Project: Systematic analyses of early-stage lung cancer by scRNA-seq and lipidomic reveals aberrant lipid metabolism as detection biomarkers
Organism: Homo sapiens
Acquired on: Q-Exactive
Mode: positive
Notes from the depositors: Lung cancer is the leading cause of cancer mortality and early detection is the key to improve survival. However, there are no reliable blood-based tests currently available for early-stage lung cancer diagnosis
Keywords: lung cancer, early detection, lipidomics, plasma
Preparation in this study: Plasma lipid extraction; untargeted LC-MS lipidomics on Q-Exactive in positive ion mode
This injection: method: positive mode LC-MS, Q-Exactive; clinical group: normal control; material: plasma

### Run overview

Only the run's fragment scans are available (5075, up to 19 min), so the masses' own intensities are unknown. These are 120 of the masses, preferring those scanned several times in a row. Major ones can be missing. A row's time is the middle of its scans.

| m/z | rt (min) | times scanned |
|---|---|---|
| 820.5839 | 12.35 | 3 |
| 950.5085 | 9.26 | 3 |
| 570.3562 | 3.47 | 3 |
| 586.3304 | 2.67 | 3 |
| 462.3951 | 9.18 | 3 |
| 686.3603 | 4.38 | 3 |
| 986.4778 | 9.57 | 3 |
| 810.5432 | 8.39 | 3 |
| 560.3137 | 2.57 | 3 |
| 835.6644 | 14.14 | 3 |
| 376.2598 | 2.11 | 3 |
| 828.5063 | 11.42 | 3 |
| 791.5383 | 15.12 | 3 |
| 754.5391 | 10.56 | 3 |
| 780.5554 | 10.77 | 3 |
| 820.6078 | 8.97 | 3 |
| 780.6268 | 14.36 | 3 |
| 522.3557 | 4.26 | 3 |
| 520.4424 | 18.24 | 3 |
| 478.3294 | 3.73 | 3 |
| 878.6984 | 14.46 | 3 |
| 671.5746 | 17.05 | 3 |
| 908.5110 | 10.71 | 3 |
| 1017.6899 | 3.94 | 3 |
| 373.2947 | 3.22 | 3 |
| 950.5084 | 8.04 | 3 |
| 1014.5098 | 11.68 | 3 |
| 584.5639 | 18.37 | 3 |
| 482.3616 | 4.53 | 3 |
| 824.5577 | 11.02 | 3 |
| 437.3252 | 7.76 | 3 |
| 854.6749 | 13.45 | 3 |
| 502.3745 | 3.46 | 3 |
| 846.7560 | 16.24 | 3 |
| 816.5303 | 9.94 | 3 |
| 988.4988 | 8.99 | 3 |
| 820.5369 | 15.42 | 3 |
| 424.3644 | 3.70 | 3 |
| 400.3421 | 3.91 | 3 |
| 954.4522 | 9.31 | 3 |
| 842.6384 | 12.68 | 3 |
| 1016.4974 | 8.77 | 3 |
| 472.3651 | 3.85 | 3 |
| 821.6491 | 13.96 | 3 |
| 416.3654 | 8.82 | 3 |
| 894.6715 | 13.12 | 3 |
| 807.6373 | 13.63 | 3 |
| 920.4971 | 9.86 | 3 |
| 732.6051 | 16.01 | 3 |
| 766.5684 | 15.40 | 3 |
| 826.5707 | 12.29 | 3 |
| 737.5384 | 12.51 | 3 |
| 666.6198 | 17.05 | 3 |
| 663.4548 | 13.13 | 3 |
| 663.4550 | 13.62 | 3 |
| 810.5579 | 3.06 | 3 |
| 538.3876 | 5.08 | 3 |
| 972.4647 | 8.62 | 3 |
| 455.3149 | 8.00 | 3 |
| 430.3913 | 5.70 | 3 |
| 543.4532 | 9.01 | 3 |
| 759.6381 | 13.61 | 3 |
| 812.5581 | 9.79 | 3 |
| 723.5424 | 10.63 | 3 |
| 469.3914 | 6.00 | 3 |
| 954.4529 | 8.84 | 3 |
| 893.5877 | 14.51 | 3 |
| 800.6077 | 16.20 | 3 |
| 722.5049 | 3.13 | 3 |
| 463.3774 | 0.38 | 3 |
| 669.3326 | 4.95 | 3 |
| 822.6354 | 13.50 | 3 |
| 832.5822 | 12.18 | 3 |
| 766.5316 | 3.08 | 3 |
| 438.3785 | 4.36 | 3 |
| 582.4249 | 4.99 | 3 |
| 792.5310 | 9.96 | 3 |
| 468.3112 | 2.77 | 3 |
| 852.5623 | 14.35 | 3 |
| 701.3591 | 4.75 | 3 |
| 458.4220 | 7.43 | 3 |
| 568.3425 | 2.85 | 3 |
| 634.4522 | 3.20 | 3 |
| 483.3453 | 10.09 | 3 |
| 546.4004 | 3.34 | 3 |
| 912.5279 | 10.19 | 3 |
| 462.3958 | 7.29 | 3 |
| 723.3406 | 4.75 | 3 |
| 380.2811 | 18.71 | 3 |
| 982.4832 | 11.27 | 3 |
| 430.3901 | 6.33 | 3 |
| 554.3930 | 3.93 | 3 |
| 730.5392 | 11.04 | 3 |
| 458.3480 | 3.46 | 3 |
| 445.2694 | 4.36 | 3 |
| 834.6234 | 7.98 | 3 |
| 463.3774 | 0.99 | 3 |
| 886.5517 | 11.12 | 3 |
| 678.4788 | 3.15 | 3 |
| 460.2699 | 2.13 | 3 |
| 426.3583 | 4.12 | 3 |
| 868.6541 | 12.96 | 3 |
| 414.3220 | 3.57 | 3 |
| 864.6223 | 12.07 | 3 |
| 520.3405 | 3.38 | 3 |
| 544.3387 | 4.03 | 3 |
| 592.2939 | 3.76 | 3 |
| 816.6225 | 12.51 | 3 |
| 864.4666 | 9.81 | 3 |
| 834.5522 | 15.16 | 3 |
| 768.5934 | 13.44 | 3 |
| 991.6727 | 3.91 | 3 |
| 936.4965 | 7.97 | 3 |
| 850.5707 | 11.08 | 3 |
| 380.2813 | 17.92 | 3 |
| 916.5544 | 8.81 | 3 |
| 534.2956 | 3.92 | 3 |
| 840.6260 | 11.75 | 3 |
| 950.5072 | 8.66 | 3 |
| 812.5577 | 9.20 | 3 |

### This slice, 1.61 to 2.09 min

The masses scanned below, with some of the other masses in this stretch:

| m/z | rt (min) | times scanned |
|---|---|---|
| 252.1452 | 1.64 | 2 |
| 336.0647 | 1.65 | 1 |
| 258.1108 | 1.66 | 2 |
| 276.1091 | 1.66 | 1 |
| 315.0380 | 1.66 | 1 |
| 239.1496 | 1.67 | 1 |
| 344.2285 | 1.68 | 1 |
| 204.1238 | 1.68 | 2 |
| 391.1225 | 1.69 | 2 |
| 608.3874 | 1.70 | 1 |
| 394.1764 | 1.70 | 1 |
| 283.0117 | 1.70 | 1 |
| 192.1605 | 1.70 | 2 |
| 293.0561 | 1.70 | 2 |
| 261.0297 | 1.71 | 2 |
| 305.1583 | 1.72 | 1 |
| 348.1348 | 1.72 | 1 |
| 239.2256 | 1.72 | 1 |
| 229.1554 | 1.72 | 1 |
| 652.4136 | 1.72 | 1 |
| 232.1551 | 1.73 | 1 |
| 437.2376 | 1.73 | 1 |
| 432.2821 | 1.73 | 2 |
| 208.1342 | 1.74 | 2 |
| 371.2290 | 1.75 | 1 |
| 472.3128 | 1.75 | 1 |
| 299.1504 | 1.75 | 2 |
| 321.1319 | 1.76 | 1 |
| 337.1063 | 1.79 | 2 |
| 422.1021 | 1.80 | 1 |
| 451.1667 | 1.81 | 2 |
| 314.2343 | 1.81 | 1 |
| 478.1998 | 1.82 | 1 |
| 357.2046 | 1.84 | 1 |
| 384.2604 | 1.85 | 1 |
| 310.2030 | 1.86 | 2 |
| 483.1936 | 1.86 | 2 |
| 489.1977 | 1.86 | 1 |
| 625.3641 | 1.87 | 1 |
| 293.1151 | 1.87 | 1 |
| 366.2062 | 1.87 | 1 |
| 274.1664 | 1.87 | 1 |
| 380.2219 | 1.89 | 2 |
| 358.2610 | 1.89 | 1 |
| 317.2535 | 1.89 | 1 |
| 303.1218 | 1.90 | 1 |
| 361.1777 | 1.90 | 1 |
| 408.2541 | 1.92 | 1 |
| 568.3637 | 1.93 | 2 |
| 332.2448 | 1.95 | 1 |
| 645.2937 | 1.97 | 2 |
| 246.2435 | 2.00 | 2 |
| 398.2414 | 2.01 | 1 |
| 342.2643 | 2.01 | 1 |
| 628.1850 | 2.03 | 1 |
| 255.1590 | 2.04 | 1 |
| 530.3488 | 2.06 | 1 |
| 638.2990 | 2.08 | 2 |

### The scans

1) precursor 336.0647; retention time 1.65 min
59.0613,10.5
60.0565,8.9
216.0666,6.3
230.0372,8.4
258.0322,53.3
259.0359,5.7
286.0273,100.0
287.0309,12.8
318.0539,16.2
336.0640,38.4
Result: Mass differences fit H2O to 318.0539. [M+H]+ of C16H14ClNO5; a weak lead is COC(=O)c1c(C)nc(CO)c(C(=O)O)c1-c1ccccc1Cl or something close to it. Estimated probability 0.51.
Structure candidates for C16H14ClNO5 [M+H]+, most likely first:
41% COC(=O)c1c(C)nc(CO)c(C(=O)O)c1-c1ccccc1Cl
59% none of these

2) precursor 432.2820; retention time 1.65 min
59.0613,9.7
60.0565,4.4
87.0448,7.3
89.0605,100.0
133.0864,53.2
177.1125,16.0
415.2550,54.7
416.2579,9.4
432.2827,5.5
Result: Mass differences fit NH3 to 415.2550. Peaks explained: 415.2550 C18H39O10+, 177.1125 C8H17O4+, 133.0864 C6H13O3+, 89.0605 C4H9O2+. [M+NH4]+ of C18H38O10, probably Nonaethylene glycol, OCCOCCOCCOCCOCCOCCOCCOCCOCCO. Estimated probability 0.86. Likely class: Organooxygen compounds.
Structure candidates for C18H38O10 [M+NH4]+, most likely first:
86% Nonaethylene glycol, OCCOCCOCCOCCOCCOCCOCCOCCOCCO
14% none of these

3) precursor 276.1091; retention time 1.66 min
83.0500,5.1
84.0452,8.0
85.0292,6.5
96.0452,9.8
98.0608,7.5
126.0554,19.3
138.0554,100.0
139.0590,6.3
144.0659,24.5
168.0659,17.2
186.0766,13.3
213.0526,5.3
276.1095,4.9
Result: Mass differences fit C5H8O4 to 144.0659. Assigned product ions: 144.0659 C6H10NO3+, 138.0554 C7H8NO2+. [M+H-H2O]+ of C11H19NO8, probably N-Acetylmuramic Acid, CC(=O)NC1C(O)OC(CO)C(O)C1OC(C)C(=O)O. Estimated probability 0.75. Likely class: Organooxygen compounds.
Structure candidates, most likely first:
75% N-Acetylmuramic Acid, CC(=O)NC1C(O)OC(CO)C(O)C1OC(C)C(=O)O as [M+H-H2O]+
13% CC(O)=NC1C2OCC(O2)C(O)C1OC(C)C(=O)O as [M+H]+
12% none of these

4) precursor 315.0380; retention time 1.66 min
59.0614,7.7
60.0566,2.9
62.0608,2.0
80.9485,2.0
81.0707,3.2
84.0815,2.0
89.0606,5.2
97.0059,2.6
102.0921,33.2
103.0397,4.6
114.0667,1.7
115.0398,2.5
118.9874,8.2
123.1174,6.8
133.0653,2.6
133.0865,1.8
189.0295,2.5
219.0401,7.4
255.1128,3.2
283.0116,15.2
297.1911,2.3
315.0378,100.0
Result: Mass differences fit CH4O to 283.0116. Fragments: 283.0116 C6H14NaO7P2+, 219.0401 C6H13NaO5P+, 118.9874 CH5NaO3P+, 89.0606 C4H9O2+. Tentative composition C7H18NaO8P2+.

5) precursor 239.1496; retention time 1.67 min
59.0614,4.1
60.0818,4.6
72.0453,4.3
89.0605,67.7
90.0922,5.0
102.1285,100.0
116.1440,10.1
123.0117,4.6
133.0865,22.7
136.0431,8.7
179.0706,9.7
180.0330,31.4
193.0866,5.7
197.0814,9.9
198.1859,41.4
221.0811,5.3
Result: The ion is C10H23O6+. Some main peaks are unassigned, so the spectrum may be mixed.

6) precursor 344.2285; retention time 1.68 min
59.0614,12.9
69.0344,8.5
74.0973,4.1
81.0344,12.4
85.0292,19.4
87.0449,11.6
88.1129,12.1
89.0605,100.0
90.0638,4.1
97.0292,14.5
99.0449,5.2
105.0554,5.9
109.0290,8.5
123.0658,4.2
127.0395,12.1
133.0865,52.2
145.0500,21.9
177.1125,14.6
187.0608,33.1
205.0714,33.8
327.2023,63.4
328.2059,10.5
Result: Mass differences fit NH3 to 327.2023. Assigned ions: 327.2023 C14H31O8+, 133.0865 C6H13O3+, 89.0605 C4H9O2+. [M+NH4]+ of C14H30O8; best candidate, uncertain: heptaethylene glycol, OCCOCCOCCOCCOCCOCCOCCO. Estimated probability 0.56.
Structure candidates for C14H30O8 [M+NH4]+, most likely first:
56% heptaethylene glycol, OCCOCCOCCOCCOCCOCCOCCO
44% none of these

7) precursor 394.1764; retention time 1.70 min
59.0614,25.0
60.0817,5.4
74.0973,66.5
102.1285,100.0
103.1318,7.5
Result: Small ions: 102.1285 C6H16N+, 74.0973 C4H12N+, 60.0817 C3H10N+, 59.0614 C2H7N2+. Ranked ion formulas (unconfirmed): C22H24N3O4+, score 0.61. The first would be C22H23N3O4 as [M+H]+. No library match.

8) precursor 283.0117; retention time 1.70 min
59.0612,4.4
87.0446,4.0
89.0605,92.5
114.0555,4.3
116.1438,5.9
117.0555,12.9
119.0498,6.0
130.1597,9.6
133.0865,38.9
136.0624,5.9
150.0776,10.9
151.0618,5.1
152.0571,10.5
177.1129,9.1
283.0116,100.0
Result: Small ions: 117.0555 C5H9O3+, 89.0605 C4H9O2+. Formula: undetermined. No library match.

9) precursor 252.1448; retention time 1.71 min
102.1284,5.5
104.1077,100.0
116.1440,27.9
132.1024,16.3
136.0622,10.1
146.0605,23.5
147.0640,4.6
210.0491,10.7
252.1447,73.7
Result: C10H22NO6+; most likely C10H22NO6 as [M]+. No structure assigned. A better scan would help confirm this. Estimated probability 0.73.
Structure candidates for C10H22NO6 [M]+, most likely first:
14% C[N+](C)(C)CCOC(=O)C(O)C(O)C(O)CO (in silico)
86% none of these

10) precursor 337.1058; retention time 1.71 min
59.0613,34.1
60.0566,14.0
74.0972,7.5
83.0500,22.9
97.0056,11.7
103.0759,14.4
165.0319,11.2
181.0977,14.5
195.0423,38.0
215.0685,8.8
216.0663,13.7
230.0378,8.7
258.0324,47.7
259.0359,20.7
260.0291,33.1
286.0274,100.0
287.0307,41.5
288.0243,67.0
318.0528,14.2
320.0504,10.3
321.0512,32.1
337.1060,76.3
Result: Tentative composition C15H22KO6+. This ion alone may not settle the call.

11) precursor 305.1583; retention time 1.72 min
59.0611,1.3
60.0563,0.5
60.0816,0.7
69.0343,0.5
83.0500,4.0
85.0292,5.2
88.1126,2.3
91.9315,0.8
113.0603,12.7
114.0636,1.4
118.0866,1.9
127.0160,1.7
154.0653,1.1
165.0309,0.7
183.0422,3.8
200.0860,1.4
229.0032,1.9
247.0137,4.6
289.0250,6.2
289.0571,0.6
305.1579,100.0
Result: The ion is C12H26NaO7+. This ion alone may not settle the call.

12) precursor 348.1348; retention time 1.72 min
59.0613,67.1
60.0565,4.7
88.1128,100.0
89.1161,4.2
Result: Small ions: 88.1128 C5H14N+, 59.0613 C2H7N2+. Ranked ion formulas (unconfirmed): C20H18N3O3+, score 0.55. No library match.

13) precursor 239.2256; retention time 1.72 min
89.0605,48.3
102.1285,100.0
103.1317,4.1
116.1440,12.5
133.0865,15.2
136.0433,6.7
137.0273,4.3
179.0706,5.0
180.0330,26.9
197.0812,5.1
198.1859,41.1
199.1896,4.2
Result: Small ions: 116.1440 C7H18N+, 102.1285 C6H16N+. Formula: undetermined. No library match.

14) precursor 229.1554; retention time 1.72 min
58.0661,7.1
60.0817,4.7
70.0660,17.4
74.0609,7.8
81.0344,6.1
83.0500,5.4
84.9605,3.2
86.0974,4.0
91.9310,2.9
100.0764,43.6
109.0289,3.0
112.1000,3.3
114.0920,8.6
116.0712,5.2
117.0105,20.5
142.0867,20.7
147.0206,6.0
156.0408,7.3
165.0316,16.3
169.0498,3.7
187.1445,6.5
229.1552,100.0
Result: Mass differences fit C2H2O to 187.1445. Tentative composition C11H21N2O3+. Estimated probability 0.50.

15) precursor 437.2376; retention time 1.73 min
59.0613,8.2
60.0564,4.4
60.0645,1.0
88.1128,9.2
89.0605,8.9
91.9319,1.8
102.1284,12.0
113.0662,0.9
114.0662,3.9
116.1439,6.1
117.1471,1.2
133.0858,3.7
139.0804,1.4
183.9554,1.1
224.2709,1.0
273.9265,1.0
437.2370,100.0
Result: Elutes with scan 2, and the two masses fit one molecule, C18H38O10, as [M+NH4]+ there and [M+Na]+ here. Without that clue: Small ions: 116.1439 C7H18N+, 102.1284 C6H16N+, 89.0605 C4H9O2+, 88.1128 C5H14N+, 59.0613 C2H7N2+. Formula: undetermined. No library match.

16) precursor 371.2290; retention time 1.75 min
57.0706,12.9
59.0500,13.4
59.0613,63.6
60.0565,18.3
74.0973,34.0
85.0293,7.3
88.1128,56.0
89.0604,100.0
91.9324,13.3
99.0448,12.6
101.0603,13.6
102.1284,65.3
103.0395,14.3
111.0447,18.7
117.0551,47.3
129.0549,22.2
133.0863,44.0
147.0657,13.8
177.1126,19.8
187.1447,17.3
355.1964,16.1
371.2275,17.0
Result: Peaks explained: 133.0863 C6H13O3+, 129.0549 C6H9O3+, 117.0551 C5H9O3+, 89.0604 C4H9O2+. [M+H]+ of C16H34O9; best candidate, uncertain: Octaethylene glycol, OCCOCCOCCOCCOCCOCCOCCOCCO. Estimated probability 0.58.
Structure candidates for C16H34O9 [M+H]+, most likely first:
58% Octaethylene glycol, OCCOCCOCCOCCOCCOCCOCCOCCO
42% none of these

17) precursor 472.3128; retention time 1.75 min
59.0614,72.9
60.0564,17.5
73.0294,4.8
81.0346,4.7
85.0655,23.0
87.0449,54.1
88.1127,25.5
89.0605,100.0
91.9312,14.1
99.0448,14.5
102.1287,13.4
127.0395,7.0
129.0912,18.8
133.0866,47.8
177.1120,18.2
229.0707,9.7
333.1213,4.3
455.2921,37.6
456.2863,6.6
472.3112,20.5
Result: Assigned product ions: 89.0605 C4H9O2+, 87.0449 C4H7O2+. Tentative composition C21H46NO10+. Estimated probability 0.79. Likely class: Organooxygen compounds.

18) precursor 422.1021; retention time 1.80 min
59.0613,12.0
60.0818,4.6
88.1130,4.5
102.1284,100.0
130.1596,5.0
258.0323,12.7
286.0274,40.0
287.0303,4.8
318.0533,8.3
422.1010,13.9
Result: [M+H]+ of C20H20ClNO7, probably O-Des[2-aminoethyl]-O-carboxymethyl dehydroamlodipine, CCOC(=O)c1c(COCC(=O)O)nc(C)c(C(=O)OC)c1-c1ccccc1Cl.

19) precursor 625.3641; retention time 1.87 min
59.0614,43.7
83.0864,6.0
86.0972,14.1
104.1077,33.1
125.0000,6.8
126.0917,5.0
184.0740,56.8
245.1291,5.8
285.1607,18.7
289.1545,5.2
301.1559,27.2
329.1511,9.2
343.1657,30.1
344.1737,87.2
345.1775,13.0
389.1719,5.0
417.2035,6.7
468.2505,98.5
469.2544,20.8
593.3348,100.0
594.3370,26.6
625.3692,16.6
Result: Small ions: 104.1077 C5H14NO+, 86.0972 C5H12N+, 83.0864 C6H11+, 59.0614 C2H7N2+. Formula: undetermined. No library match.

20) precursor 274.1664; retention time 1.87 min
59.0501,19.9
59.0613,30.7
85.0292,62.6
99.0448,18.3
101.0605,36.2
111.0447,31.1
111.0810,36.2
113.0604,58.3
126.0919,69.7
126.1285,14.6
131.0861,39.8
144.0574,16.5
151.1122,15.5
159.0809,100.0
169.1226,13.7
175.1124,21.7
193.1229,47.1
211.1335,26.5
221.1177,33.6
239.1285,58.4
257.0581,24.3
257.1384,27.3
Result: Fragments: 159.0809 C11H11O+, 85.0292 C4H5O2+. Tentative composition C13H24NO5+. Estimated probability 0.78.

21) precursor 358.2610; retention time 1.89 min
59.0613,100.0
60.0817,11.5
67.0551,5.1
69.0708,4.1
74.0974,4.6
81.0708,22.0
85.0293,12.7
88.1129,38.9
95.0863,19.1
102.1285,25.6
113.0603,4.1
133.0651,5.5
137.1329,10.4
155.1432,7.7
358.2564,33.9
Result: Tentative composition C19H36NO5+. This ion alone may not settle the call. Estimated probability 0.62.

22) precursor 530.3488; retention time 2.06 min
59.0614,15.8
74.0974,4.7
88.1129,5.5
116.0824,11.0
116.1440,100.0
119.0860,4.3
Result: Small ions: 116.1440 C7H18N+, 88.1129 C5H14N+, 59.0614 C2H7N2+. Formula: undetermined. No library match.

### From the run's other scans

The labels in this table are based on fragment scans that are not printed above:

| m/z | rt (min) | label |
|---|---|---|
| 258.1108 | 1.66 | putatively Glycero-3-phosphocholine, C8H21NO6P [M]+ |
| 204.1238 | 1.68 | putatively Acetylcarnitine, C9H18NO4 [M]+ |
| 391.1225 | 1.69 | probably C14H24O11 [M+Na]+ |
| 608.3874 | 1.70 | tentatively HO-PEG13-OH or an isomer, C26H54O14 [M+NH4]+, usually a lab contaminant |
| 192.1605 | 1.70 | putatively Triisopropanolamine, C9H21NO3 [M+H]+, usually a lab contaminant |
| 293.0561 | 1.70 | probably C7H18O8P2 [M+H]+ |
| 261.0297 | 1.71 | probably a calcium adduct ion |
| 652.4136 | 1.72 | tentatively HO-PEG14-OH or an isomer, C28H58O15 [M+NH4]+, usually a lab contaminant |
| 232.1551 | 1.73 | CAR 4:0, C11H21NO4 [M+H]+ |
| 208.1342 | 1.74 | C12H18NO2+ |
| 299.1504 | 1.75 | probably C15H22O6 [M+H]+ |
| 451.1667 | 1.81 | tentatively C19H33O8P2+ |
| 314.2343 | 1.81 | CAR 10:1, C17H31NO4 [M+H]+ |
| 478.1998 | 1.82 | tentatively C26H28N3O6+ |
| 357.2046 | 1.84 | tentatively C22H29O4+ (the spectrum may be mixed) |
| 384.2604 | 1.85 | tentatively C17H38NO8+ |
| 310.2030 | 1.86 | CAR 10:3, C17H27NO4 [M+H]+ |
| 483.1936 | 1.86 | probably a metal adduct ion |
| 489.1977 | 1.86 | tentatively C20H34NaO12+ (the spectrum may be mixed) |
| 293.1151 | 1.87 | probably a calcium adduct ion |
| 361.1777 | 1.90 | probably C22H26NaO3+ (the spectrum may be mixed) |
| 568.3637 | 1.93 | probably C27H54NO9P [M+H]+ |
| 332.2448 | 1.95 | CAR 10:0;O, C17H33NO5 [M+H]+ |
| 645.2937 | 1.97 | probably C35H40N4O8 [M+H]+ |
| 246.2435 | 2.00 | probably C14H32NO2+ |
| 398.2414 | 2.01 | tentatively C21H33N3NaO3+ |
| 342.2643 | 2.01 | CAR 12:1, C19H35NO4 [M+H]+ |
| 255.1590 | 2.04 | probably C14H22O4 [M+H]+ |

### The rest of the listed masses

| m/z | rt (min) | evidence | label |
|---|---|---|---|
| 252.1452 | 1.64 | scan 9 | probably C10H22NO6 [M]+ |
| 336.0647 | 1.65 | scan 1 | tentatively COC(=O)c1c(C)nc(CO)c(C(=O)O)c1-c1ccccc1Cl or an isomer, C16H14ClNO5 [M+H]+ |
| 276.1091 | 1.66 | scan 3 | likely N-Acetylmuramic Acid, C11H19NO8 [M+H-H2O]+ |
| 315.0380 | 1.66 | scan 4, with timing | probably [M+Na]+ of the molecule that gives 293.0561 (C7H18O8P2) |
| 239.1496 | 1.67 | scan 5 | probably C10H23O6+ (the spectrum may be mixed) |
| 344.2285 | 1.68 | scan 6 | tentatively heptaethylene glycol, C14H30O8 [M+NH4]+, usually a lab contaminant |
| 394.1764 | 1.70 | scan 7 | no label |
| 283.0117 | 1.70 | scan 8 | no label |
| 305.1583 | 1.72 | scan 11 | probably C12H26NaO7+ |
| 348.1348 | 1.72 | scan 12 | no label |
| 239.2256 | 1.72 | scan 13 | no label |
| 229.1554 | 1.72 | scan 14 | tentatively C11H21N2O3+ |
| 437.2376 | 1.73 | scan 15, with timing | probably [M+Na]+ of the molecule that gives 432.2821 (likely Nonaethylene glycol), usually a lab contaminant |
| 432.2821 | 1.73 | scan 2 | likely Nonaethylene glycol, C18H38O10 [M+NH4]+, usually a lab contaminant |
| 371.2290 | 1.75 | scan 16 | tentatively Octaethylene glycol, C16H34O9 [M+H]+, usually a lab contaminant |
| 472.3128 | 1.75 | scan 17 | tentatively C21H46NO10+ |
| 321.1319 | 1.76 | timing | probably [M+Na]+ of the molecule that gives 299.1504 (C15H22O6) |
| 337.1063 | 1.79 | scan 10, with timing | probably [M+K]+ of the molecule that gives 299.1504 (C15H22O6) |
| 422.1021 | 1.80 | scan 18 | likely O-Des[2-aminoethyl]-O-carboxymethyl dehydroamlodipine, C20H20ClNO7 [M+H]+ |
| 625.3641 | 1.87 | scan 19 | no label |
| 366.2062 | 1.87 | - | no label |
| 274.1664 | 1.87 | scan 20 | tentatively C13H24NO5+ |
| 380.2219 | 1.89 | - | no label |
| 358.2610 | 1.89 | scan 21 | tentatively C19H36NO5+ |
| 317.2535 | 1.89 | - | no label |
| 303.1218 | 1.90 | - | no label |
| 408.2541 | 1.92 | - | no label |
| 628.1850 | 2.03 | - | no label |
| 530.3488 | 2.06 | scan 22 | no label |
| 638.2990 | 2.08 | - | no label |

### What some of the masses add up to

- At 1.70 min, 2 masses probably come from one molecule, C7H18O8P2: 293.0561 [M+H]+ and 315.0380 [M+Na]+.
- At 1.73 min, 2 masses probably come from one molecule, likely Nonaethylene glycol (C18H38O10), usually a lab contaminant: 432.2821 [M+NH4]+ and 437.2376 [M+Na]+.
- At 1.75 min, 3 masses probably come from one molecule, C15H22O6: 299.1504 [M+H]+, 321.1319 [M+Na]+ and 337.1063 [M+K]+.